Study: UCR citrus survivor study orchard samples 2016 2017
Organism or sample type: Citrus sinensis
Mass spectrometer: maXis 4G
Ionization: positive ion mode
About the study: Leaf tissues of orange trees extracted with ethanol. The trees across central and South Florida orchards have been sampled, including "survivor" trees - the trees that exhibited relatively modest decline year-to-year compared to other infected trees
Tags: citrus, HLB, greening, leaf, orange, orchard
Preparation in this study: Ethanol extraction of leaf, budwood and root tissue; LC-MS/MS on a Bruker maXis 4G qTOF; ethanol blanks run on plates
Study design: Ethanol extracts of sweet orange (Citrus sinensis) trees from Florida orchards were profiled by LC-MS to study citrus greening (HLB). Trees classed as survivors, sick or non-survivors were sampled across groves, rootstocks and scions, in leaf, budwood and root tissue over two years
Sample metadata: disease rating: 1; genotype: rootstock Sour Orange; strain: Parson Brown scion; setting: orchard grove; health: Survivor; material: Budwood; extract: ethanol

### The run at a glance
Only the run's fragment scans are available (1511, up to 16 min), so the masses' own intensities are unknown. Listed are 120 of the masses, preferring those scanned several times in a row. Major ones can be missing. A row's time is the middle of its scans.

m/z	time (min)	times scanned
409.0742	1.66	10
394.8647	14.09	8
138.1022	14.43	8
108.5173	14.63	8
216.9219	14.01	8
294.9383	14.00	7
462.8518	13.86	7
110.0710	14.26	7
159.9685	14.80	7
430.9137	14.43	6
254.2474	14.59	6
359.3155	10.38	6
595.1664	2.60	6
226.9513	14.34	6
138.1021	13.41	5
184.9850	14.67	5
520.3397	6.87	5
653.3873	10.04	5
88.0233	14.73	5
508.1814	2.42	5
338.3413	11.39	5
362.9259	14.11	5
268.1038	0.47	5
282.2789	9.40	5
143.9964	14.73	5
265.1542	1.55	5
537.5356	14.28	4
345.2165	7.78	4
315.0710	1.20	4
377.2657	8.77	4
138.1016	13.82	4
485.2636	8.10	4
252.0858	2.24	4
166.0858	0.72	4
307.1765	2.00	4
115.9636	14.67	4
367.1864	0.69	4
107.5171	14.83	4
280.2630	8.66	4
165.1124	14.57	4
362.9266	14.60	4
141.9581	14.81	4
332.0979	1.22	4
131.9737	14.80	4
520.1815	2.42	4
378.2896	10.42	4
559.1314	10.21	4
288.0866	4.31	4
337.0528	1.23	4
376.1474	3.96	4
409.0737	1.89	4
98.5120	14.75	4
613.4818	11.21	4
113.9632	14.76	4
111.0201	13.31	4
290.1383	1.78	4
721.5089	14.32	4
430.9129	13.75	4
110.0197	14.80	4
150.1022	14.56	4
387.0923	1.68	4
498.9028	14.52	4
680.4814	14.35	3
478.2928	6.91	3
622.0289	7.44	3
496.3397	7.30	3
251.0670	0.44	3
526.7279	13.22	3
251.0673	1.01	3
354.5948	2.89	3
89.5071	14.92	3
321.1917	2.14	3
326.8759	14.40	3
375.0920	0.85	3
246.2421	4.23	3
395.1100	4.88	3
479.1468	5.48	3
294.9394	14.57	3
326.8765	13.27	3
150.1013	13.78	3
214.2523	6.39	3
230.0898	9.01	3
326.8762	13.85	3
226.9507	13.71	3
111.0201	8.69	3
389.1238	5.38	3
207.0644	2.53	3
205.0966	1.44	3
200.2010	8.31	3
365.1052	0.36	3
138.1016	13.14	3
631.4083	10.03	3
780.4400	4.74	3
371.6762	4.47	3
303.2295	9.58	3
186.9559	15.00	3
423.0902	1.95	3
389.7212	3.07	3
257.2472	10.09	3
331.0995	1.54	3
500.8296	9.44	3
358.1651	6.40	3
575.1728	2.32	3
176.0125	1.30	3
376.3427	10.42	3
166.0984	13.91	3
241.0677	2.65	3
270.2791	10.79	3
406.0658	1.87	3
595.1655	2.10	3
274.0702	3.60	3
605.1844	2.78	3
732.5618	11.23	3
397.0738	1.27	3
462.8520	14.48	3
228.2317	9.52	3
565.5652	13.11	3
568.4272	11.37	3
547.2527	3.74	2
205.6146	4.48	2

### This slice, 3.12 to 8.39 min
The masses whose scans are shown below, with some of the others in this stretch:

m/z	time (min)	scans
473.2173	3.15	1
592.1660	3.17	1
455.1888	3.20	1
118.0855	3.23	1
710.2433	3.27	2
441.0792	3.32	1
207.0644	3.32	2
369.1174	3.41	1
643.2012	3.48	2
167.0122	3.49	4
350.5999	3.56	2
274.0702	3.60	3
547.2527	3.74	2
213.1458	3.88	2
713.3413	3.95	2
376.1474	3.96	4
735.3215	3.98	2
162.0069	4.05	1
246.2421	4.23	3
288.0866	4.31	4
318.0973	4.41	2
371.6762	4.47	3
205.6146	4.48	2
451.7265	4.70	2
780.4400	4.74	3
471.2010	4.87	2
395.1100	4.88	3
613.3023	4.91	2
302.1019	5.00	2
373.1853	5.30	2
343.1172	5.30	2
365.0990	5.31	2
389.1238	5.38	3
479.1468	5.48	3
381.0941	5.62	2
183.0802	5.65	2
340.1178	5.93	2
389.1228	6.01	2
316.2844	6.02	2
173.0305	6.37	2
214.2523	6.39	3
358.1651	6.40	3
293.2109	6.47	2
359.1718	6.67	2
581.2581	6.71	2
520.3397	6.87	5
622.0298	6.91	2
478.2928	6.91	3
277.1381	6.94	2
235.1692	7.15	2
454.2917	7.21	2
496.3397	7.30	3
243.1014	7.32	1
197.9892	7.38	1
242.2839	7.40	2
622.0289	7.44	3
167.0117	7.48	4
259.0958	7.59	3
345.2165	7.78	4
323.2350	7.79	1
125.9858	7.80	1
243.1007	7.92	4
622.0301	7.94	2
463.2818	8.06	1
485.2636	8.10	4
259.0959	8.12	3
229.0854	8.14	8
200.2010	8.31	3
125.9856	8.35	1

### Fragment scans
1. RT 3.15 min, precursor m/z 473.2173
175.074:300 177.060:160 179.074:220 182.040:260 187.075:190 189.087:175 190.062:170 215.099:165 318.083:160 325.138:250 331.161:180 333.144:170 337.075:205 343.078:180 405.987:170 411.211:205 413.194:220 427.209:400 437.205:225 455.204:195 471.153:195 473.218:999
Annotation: Tentative composition C26H33O8+. A better scan would help confirm this. Some main peaks are unassigned, so the spectrum may be mixed.

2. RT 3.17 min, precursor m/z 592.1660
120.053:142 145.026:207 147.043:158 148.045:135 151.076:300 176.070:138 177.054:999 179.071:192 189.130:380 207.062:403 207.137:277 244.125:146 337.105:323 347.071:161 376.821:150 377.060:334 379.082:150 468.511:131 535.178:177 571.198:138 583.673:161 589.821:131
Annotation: Tentative composition C27H30NO14+. This ion alone may not settle the call. Confidence 0.73.
Fragment ions: 147.043: C9H7O2+; 151.076: C9H11O2+; 176.070: C10H10NO2+; 177.054: C10H9O3+; 179.071: C10H11O3+; 207.137: C13H19O2+; 337.105: C20H17O5+; 379.082: C21H15O7+

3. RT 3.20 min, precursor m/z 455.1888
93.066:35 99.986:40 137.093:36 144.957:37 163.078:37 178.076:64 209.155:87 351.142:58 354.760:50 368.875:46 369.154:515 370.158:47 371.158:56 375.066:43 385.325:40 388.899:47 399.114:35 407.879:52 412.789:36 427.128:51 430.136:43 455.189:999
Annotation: Likely formula C20H32O10 ([M+Na]+, ion C20H32NaO10+). A better scan would help confirm this. Confidence 0.75.
Fragment ions: 137.093: C7H14NaO+; 209.155: C13H21O2+; 455.189: precursor

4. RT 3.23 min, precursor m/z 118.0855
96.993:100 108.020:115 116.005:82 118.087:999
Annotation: Tentative composition C5H12NO2+.

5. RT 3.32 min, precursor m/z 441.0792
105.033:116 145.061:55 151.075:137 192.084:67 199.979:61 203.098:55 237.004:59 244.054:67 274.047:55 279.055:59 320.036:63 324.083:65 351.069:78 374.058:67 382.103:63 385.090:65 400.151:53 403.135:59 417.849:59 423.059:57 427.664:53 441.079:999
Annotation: Tentative composition C20H18NaO10+.

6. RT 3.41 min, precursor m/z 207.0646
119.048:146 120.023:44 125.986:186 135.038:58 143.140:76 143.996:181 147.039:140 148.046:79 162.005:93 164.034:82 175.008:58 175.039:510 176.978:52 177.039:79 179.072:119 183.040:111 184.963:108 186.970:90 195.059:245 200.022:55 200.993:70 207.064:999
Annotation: Likely formula C11H10O4 ([M+H]+, ion C11H11O4+).

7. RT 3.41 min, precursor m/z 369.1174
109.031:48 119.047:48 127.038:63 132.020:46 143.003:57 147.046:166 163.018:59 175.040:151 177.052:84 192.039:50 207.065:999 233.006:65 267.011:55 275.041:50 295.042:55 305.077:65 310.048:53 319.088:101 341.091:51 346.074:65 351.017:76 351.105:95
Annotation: Likely formula C17H20O9 ([M+H]+, ion C17H21O9+). Confidence 0.81.
Fragment ions: 127.038: C6H7O3+; 175.040: C10H7O3+; 207.065: C11H11O4+; 275.041: C10H11O9+; 351.105: C17H19O8+

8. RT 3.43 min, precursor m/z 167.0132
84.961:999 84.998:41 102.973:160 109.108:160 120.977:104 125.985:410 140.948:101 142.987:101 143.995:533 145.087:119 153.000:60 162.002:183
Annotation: Likely inorganic or metal-containing ion. Confidence 0.80.

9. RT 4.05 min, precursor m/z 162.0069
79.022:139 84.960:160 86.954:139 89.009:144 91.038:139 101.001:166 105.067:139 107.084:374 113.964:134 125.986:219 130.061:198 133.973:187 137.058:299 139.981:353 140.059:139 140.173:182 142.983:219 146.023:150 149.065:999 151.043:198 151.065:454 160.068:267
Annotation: Precursor loses 2 H2O to 125.986.

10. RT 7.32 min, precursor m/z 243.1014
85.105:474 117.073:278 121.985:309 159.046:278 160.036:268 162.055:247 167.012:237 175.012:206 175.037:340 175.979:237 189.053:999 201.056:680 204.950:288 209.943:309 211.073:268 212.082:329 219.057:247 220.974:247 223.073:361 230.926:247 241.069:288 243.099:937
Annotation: Ion formula C15H15O3+; adduct and structure open.

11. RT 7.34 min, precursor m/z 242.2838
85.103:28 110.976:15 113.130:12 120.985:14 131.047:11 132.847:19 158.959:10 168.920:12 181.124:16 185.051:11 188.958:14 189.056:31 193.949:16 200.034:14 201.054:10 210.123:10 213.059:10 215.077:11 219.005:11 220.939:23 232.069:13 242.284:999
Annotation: Tentative composition C16H36N+.

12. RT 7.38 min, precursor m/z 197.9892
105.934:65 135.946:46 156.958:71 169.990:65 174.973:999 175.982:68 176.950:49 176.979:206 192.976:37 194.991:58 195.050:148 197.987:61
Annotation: Likely inorganic or metal-containing ion. Confidence 0.80.

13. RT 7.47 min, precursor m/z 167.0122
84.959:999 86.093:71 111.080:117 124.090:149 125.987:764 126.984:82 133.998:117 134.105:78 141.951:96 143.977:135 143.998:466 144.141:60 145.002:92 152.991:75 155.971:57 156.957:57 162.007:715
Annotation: Probably not a sample metabolite as such: calcium adduct ion, CaC5H7N2O2+. Confidence 0.86.

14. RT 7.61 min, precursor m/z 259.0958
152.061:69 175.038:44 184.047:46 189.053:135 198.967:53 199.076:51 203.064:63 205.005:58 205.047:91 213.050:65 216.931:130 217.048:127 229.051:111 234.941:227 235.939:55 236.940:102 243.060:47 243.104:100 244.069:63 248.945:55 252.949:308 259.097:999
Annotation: Likely formula C15H14O4 ([M+H]+, ion C15H15O4+).

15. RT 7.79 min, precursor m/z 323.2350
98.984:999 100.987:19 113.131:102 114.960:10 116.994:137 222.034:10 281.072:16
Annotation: Tentatively Bis(2-ethylhexyl) phosphate, CCCCC(CC)COP(=O)(O)OCC(CC)CCCC (C16H35O4P, [M+H]+). Confidence 0.62. Class: Organic phosphoric acids and derivatives.
Structure candidates for C16H35O4P [M+H]+, most likely first: 62% Bis(2-ethylhexyl) phosphate, CCCCC(CC)COP(=O)(O)OCC(CC)CCCC; 38% other
Fragment ions: 98.984: H4O4P+; 113.131: C8H17+

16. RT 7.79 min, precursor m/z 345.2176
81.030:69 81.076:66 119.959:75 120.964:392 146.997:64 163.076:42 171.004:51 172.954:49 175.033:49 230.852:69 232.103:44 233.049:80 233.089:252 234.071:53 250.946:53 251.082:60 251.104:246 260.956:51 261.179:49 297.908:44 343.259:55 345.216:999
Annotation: Appears at about the same time as scan 15, and together they fit one molecule, C16H35O4P, as [M+H]+ there and [M+Na]+ here. The ion is then C16H35NaO4P+.

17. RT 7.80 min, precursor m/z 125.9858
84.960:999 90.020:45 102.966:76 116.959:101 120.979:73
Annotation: Probably not a sample metabolite as such: calcium adduct ion, CaC3H4NO2+. A better scan would help confirm this. Confidence 0.82.

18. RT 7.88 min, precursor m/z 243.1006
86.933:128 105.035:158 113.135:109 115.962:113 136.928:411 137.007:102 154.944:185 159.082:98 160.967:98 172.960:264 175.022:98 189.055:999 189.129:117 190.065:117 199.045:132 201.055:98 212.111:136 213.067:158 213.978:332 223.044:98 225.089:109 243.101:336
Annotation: Ion formula C15H15O3+; adduct and structure open. A better scan would help confirm this. Some main peaks are unassigned, so the spectrum may be mixed.

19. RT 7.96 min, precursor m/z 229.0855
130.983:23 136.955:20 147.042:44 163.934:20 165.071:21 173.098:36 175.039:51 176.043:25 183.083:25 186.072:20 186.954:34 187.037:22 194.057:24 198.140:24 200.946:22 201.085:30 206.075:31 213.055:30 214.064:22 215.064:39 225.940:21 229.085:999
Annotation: Ion formula C14H13O3+; adduct and structure open.

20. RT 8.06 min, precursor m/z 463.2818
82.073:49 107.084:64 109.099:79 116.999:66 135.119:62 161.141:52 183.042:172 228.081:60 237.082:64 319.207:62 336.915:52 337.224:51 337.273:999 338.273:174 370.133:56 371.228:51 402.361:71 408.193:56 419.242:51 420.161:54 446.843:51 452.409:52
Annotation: Likely CCCCCC=CCC=CCCCCCCCC(=O)OCC(O)COP(=O)(O)OCC or a close isomer (C23H43O7P, [M+H]+). Confidence 0.72. Class: Glycerophospholipids.
Fragment ions: 107.084: C8H11+; 183.042: C5H12O5P+; 337.273: C21H37O3+

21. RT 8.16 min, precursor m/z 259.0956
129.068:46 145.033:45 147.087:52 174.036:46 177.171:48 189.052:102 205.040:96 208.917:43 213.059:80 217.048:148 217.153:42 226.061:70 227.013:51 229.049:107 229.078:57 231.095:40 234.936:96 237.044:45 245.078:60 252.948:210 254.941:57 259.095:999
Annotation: Tentative composition C15H15O4+.

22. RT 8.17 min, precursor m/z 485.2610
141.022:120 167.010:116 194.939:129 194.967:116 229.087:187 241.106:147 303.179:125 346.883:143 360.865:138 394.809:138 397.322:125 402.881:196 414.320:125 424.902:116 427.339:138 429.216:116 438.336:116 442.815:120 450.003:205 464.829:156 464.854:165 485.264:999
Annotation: Appears at about the same time as scan 20, and together they fit one molecule, C23H43O7P, as [M+H]+ there and [M+Na]+ here. The ion is then C23H43NaO7P+.

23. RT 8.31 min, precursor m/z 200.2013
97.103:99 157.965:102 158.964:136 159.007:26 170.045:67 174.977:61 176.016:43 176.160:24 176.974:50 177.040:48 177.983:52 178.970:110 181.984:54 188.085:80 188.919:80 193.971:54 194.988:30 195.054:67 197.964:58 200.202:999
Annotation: Tentative composition C12H26NO+. A better scan would help confirm this.

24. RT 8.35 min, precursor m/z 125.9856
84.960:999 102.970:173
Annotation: Probably not a sample metabolite as such: calcium adduct ion, CaC3H4NO2+. A better scan would help confirm this. Confidence 0.74.

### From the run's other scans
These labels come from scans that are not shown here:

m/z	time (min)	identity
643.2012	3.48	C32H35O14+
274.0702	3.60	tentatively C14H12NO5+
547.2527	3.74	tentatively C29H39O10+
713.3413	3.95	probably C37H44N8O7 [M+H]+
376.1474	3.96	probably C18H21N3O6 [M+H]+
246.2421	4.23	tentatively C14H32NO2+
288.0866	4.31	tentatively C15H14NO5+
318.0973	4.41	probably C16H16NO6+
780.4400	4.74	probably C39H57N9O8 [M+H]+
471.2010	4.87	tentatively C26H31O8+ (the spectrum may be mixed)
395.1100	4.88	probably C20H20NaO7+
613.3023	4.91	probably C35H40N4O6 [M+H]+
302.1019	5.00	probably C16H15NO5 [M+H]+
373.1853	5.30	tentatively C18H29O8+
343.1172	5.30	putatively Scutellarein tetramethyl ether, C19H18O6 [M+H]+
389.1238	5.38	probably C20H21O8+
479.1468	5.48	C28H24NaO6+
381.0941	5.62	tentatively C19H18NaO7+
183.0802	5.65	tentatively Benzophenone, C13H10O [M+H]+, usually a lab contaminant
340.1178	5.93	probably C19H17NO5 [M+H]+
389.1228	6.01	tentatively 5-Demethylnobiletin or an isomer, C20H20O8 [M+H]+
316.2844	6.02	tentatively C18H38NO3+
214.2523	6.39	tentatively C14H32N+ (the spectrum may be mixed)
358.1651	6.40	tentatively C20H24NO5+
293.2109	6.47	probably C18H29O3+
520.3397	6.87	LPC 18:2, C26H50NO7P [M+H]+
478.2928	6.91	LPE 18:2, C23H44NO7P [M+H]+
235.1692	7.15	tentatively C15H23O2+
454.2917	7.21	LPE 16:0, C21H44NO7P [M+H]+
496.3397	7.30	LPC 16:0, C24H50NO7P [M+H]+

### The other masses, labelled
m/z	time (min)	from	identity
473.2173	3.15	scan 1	tentatively C26H33O8+ (the spectrum may be mixed)
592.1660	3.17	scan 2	tentatively C27H30NO14+
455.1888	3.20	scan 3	probably C20H32O10 [M+Na]+
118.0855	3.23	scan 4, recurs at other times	tentatively C5H12NO2+ (perhaps background, or a peak's tail)
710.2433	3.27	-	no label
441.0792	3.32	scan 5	tentatively C20H18NaO10+
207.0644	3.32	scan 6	probably C11H10O4 [M+H]+
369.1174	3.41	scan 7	probably C17H20O9 [M+H]+
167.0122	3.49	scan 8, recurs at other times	probably an inorganic or metal-containing ion (perhaps background, or a peak's tail)
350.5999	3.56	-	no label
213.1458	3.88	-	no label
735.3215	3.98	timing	probably [M+Na]+ of the molecule that gives 713.3413 (C37H44N8O7)
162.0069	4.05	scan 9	no label
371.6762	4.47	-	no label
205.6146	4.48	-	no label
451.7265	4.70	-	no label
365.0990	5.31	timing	probably [M+Na]+ of the molecule that gives 343.1172 (putatively Scutellarein tetramethyl ether)
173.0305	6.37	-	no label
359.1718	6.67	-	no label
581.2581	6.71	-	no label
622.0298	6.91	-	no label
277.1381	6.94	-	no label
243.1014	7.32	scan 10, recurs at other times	probably C15H15O3+ (perhaps background, or a peak's tail)
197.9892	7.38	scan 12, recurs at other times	probably an inorganic or metal-containing ion (perhaps background, or a peak's tail)
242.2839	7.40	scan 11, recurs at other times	tentatively C16H36N+ (perhaps background, or a peak's tail)
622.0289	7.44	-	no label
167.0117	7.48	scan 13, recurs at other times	probably a calcium adduct ion (perhaps background, or a peak's tail)
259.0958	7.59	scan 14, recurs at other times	probably C15H14O4 [M+H]+ (perhaps background, or a peak's tail)
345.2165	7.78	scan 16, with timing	probably [M+Na]+ of the molecule that gives 323.2350 (tentatively Bis(2-ethylhexyl) phosphate), usually a lab contaminant
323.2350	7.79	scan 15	tentatively Bis(2-ethylhexyl) phosphate, C16H35O4P [M+H]+, usually a lab contaminant
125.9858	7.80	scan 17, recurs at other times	probably a calcium adduct ion (perhaps background, or a peak's tail)
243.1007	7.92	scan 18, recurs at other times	probably C15H15O3+ (the spectrum may be mixed) (perhaps background, or a peak's tail)
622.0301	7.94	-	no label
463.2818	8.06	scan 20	likely CCCCCC=CCC=CCCCCCCCC(=O)OCC(O)COP(=O)(O)OCC or an isomer, C23H43O7P [M+H]+
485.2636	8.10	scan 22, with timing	probably [M+Na]+ of the molecule that gives 463.2818 (likely CCCCCC=CCC=CCCCCCCCC(=O)OCC(O)COP(=O)(O)OCC or an isomer)
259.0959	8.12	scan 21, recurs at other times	tentatively C15H15O4+ (perhaps background, or a peak's tail)
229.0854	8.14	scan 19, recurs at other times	probably C14H13O3+ (perhaps background, or a peak's tail)
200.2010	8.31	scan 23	tentatively C12H26NO+
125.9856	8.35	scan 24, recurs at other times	probably a calcium adduct ion (perhaps background, or a peak's tail)

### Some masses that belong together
- At 3.95 min, 2 masses probably come from one molecule, C37H44N8O7: 713.3413 [M+H]+ and 735.3215 [M+Na]+.
- At 5.30 min, 2 masses probably come from one molecule, putatively Scutellarein tetramethyl ether (C19H18O6): 343.1172 [M+H]+ and 365.0990 [M+Na]+.
- At 7.79 min, 2 masses probably come from one molecule, tentatively Bis(2-ethylhexyl) phosphate (C16H35O4P), usually a lab contaminant: 323.2350 [M+H]+ and 345.2165 [M+Na]+.
- At 8.06 min, 2 masses probably come from one molecule, likely CCCCCC=CCC=CCCCCCCCC(=O)OCC(O)COP(=O)(O)OCC or an isomer (C23H43O7P): 463.2818 [M+H]+ and 485.2636 [M+Na]+.